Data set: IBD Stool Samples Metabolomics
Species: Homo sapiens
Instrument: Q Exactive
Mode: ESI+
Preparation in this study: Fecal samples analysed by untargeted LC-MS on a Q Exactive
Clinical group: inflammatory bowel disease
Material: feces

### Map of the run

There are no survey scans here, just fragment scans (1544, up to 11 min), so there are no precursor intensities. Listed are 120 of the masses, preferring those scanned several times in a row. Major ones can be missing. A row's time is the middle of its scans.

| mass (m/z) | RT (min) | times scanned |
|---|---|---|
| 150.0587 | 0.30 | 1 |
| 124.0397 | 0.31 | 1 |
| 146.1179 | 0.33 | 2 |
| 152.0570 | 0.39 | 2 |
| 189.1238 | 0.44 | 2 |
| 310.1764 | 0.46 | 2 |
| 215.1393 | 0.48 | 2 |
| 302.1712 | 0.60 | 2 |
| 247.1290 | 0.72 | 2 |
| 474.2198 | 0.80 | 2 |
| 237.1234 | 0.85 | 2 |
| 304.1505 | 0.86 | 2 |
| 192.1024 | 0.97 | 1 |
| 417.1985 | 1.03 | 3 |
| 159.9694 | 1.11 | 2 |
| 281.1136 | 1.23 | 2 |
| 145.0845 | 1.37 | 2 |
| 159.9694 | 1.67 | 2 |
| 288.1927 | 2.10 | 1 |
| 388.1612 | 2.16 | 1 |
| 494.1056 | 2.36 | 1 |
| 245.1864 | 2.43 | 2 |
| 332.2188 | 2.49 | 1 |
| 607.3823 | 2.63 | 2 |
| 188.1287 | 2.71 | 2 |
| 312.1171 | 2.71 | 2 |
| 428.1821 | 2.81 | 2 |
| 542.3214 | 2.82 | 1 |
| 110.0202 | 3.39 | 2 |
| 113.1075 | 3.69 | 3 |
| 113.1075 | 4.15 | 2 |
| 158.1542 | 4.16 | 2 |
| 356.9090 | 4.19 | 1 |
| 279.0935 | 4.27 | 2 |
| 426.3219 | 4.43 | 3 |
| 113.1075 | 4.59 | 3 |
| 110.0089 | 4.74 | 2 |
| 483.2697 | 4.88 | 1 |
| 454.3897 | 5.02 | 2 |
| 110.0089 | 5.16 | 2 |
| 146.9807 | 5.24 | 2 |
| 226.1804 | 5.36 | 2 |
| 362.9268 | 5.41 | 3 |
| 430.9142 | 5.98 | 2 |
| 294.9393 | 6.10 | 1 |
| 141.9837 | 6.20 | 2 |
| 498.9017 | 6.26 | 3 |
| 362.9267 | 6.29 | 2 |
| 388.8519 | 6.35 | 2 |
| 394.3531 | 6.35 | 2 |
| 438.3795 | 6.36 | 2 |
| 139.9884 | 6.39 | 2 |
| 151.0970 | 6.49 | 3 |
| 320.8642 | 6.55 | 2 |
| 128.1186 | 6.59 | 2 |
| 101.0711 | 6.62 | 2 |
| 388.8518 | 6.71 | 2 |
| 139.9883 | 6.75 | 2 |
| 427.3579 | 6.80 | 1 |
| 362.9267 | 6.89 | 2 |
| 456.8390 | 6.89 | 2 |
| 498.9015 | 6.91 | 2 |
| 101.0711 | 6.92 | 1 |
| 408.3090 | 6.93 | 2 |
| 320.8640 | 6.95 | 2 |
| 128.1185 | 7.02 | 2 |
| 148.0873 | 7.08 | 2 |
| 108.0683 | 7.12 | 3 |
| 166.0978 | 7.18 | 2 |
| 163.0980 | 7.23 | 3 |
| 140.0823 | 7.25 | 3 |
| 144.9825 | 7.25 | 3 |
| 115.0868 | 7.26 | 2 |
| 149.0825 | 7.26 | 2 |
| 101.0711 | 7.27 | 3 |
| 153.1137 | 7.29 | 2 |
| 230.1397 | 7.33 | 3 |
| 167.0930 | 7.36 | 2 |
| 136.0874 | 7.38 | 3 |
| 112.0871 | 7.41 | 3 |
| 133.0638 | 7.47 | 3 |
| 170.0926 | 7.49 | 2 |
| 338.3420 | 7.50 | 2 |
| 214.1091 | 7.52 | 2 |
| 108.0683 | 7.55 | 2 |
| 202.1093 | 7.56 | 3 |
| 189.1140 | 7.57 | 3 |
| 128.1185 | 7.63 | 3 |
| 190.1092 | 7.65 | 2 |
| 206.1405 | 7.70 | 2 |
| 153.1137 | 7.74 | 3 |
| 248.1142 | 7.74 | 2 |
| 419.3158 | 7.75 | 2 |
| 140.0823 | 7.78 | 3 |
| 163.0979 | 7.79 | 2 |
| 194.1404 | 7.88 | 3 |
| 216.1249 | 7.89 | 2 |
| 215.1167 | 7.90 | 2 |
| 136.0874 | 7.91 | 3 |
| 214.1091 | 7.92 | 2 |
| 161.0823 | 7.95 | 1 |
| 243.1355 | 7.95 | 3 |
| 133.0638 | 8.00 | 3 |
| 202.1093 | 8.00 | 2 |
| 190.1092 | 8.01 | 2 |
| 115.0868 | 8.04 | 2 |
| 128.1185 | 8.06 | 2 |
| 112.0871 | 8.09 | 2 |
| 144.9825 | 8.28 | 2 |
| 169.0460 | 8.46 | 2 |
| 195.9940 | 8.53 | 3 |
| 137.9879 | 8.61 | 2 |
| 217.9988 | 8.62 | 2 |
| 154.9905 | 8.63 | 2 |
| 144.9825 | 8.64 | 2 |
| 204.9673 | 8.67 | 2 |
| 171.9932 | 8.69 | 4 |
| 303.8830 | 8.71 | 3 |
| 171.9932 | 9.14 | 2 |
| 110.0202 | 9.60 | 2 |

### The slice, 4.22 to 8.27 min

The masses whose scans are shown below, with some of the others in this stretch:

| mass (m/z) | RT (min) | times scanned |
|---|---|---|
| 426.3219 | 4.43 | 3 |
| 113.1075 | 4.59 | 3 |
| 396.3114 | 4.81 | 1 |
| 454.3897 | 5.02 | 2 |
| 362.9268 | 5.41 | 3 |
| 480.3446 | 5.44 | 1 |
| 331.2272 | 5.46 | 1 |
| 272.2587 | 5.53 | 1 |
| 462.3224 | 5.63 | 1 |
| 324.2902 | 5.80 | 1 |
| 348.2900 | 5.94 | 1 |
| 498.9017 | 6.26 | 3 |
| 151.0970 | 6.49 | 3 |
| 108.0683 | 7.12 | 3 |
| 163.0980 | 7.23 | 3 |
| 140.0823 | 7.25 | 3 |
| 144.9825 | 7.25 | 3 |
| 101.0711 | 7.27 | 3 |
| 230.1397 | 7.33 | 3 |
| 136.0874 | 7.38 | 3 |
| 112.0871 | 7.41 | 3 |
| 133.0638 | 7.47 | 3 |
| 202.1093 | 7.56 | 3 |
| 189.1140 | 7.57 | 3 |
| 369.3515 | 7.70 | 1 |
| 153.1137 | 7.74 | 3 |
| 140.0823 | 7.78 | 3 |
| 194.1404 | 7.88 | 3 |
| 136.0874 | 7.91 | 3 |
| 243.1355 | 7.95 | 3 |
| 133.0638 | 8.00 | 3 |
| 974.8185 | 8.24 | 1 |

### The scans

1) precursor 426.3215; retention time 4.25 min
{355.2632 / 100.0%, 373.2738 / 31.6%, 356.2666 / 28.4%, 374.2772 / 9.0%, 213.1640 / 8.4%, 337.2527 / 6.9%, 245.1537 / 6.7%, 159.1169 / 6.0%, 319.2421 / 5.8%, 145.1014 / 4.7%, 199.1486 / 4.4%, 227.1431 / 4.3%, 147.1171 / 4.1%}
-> Neutral formula C24H40O5 ([M+NH4]+); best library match cholic acid, SMILES C(C)(CCC(=O)O)C1CCC2C3C(O)CC4CC(O)CCC4(C)C3CC(O)C12C.
Peak assignments:
- 373.2738 C24H37O3+
- 355.2632 C24H35O2+
- 337.2527 C24H33O+
- 227.1431 C16H19O+
- 213.1640 C16H21+
- 199.1486 C15H19+
- 159.1169 C12H15+
- 147.1171 C11H15+
- 145.1014 C11H13+

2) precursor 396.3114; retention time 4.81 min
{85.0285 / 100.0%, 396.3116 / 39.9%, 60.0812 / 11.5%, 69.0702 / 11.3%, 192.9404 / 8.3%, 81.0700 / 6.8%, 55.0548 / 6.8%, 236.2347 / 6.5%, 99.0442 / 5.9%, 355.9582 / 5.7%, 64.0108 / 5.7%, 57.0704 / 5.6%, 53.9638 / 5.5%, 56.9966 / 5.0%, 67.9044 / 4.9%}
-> Ion formula C23H42NO4+; adduct and structure open.
Peak assignments:
- 396.3116 C23H42NO4+ (precursor)
- 99.0442 C5H7O2+
- 85.0285 C4H5O2+
- 81.0700 C6H9+
- 69.0702 C5H9+
- 60.0812 C3H10N+
- 57.0704 C4H9+
- 56.9966 C2HO2+
- 55.0548 C4H7+

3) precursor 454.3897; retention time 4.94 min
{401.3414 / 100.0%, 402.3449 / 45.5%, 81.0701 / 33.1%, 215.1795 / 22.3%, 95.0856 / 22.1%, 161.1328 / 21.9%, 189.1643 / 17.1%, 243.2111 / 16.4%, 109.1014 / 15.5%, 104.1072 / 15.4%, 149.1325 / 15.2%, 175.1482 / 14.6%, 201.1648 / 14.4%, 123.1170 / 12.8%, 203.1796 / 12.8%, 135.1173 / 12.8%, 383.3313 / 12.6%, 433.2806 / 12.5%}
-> C27H52NO4+; most likely C27H48O4 as [M+NH4]+. No structure assigned. Class: Steroids and steroid derivatives.
Peak assignments:
- 401.3414 C27H45O2+
- 383.3313 C27H43O+
- 243.2111 C18H27+
- 215.1795 C16H23+
- 203.1796 C15H23+
- 201.1648 C15H21+
- 189.1643 C14H21+
- 175.1482 C13H19+
- 161.1328 C12H17+
- 149.1325 C11H17+
- 135.1173 C10H15+
- 123.1170 C9H15+
- 109.1014 C8H13+
- 95.0856 C7H11+
- 81.0701 C6H9+

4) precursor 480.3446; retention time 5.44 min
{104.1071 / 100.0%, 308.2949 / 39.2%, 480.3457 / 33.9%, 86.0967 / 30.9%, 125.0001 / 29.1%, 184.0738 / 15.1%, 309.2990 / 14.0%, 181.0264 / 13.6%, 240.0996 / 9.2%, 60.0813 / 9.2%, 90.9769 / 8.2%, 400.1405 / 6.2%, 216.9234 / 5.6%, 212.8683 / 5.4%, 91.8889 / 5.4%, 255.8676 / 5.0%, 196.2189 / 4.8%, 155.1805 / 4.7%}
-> C24H51NO6P+; most likely C24H50NO6P as [M+H]+. No structure assigned.
Peak assignments:
- 480.3457 C24H51NO6P+ (precursor)
- 308.2949 C20H38NO+
- 240.0996 C8H19NO5P+
- 184.0738 C5H15NO4P+
- 181.0264 C5H10O5P+
- 155.1805 C11H23+
- 125.0001 C2H6O4P+
- 104.1071 C5H14NO+
- 86.0967 C5H12N+
- 60.0813 C3H10N+

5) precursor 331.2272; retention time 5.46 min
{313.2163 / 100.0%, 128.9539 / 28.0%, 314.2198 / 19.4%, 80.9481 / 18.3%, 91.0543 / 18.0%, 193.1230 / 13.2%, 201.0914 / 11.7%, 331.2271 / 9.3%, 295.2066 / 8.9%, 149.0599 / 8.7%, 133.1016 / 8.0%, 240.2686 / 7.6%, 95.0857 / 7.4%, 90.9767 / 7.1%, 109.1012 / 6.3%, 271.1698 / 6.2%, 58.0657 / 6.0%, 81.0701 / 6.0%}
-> Ion formula C21H31O3+; adduct and structure open.
Peak assignments:
- 331.2271 C21H31O3+ (precursor)
- 313.2163 C21H29O2+
- 295.2066 C21H27O+
- 271.1698 C18H23O2+
- 201.0914 C13H13O2+
- 193.1230 C12H17O2+
- 149.0599 C9H9O2+
- 133.1016 C10H13+
- 109.1012 C8H13+
- 95.0857 C7H11+
- 91.0543 C7H7+
- 81.0701 C6H9+

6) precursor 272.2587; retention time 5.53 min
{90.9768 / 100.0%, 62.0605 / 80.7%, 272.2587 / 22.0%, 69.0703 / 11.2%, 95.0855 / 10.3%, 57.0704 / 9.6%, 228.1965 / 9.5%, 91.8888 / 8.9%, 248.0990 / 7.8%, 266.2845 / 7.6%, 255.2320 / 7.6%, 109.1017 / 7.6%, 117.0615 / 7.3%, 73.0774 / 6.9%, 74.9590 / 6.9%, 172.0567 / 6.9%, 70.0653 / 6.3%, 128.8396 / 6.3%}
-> [M+H]+ of NAE 14:0, C16H33NO2 (rule-based lipid annotation). The spectrum gives chain length, not branching or attachment site.
Peak assignments:
- 272.2587 C16H34NO2+ (precursor)
- 255.2320 C16H31O2+
- 228.1965 C13H26NO2+
- 109.1017 C8H13+
- 95.0855 C7H11+
- 70.0653 C4H8N+
- 69.0703 C5H9+
- 62.0605 C2H8NO+
- 57.0704 C4H9+

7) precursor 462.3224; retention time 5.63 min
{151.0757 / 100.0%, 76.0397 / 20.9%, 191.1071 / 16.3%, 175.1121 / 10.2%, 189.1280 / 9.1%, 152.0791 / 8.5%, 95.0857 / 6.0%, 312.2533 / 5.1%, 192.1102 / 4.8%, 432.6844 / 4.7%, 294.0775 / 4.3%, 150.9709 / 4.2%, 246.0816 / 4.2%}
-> C27H44NO5+; most likely C27H43NO5 as [M+H]+. No structure assigned.
Peak assignments:
- 312.2533 C18H34NO3+
- 191.1071 C12H15O2+
- 189.1280 C13H17O+
- 175.1121 C12H15O+
- 151.0757 C9H11O2+
- 95.0857 C7H11+
- 76.0397 C2H6NO2+
Structure candidates for C27H43NO5 [M+H]+, most likely first:
- Cc1c(O)cc2c(c1C)OC(C)(CCCC(C)CCCC(C)CCC(=O)NCC(=O)O)CC2 (in silico) 20%
- other 80%

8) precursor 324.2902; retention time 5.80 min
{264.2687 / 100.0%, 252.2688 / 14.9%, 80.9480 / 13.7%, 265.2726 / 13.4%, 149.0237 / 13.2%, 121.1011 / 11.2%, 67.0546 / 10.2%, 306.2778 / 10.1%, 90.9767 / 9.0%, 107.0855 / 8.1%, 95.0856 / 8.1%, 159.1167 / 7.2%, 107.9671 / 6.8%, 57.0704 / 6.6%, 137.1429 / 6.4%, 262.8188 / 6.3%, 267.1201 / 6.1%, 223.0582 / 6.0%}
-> Ion formula C20H38NO2+; adduct and structure open.
Peak assignments:
- 264.2687 C18H34N+
- 252.2688 C17H34N+
- 159.1167 C12H15+
- 121.1011 C9H13+
- 107.0855 C8H11+
- 95.0856 C7H11+
- 67.0546 C5H7+
- 57.0704 C4H9+

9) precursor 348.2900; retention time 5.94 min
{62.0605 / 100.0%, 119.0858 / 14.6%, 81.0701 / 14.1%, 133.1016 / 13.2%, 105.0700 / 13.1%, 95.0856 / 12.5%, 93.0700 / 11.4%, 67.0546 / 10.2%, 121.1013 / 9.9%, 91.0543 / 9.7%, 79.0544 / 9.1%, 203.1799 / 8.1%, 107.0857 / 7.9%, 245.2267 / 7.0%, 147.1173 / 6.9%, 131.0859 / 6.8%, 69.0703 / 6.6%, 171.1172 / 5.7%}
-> NAE 20:4, C22H37NO2, [M+H]+; N-acylethanolamine by its class-specific fragments.
Peak assignments:
- 245.2267 C18H29+
- 203.1799 C15H23+
- 171.1172 C13H15+
- 147.1173 C11H15+
- 133.1016 C10H13+
- 131.0859 C10H11+
- 121.1013 C9H13+
- 119.0858 C9H11+
- 107.0857 C8H11+
- 105.0700 C8H9+
- 95.0856 C7H11+
- 93.0700 C7H9+
- 91.0543 C7H7+
- 81.0701 C6H9+
- 79.0544 C6H7+
- 69.0703 C5H9+
- 67.0546 C5H7+
- 62.0605 C2H8NO+

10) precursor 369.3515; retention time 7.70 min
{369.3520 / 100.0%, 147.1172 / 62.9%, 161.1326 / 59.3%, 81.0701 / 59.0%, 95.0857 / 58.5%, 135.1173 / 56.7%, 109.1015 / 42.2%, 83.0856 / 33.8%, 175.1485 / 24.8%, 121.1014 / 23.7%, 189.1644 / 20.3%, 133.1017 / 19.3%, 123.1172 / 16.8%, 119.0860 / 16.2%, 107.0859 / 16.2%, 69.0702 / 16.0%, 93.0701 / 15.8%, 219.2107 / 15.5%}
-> Ion formula C27H45+; adduct and structure open. Class: Steroids and steroid derivatives.
Peak assignments:
- 369.3520 C27H45+ (precursor)
- 219.2107 C16H27+
- 189.1644 C14H21+
- 175.1485 C13H19+
- 161.1326 C12H17+
- 147.1172 C11H15+
- 135.1173 C10H15+
- 133.1017 C10H13+
- 123.1172 C9H15+
- 121.1014 C9H13+
- 119.0860 C9H11+
- 109.1015 C8H13+
- 107.0859 C8H11+
- 95.0857 C7H11+
- 93.0701 C7H9+
- 83.0856 C6H11+
- 81.0701 C6H9+
- 69.0702 C5H9+

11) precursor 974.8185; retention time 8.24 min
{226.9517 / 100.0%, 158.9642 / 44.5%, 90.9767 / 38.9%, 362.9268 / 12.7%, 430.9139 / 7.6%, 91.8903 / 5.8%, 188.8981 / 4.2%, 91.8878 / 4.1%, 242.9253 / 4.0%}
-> Likely salt cluster ion.

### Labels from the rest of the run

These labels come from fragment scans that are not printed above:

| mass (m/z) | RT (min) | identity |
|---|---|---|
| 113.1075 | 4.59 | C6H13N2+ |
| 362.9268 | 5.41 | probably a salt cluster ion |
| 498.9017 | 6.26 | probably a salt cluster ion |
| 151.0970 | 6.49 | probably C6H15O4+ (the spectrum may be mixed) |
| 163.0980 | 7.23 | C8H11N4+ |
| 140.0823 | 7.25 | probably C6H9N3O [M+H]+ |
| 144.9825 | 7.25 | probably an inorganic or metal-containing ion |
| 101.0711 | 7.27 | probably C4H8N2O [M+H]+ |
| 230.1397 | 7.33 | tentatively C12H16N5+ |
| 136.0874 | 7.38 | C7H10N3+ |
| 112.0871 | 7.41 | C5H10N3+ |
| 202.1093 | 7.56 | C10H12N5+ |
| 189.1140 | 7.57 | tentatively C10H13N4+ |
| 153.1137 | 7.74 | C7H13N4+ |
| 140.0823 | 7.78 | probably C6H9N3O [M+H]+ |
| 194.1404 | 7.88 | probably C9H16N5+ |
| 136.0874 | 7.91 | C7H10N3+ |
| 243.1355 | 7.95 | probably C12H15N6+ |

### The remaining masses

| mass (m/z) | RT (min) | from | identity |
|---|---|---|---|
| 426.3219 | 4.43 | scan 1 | putatively cholic acid, C24H40O5 [M+NH4]+ |
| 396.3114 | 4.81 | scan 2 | C23H42NO4+ |
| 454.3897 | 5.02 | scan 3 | probably C27H48O4 [M+NH4]+ |
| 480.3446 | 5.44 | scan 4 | probably C24H50NO6P [M+H]+ |
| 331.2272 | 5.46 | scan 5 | C21H31O3+ |
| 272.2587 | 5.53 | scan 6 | NAE 14:0, C16H33NO2 [M+H]+ |
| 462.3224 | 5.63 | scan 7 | probably C27H43NO5 [M+H]+ |
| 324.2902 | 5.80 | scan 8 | C20H38NO2+ |
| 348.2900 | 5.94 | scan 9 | NAE 20:4, C22H37NO2 [M+H]+ |
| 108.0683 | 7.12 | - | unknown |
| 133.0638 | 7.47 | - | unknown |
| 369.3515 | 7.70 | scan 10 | C27H45+ |
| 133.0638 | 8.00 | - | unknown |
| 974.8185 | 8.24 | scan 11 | probably a salt cluster ion |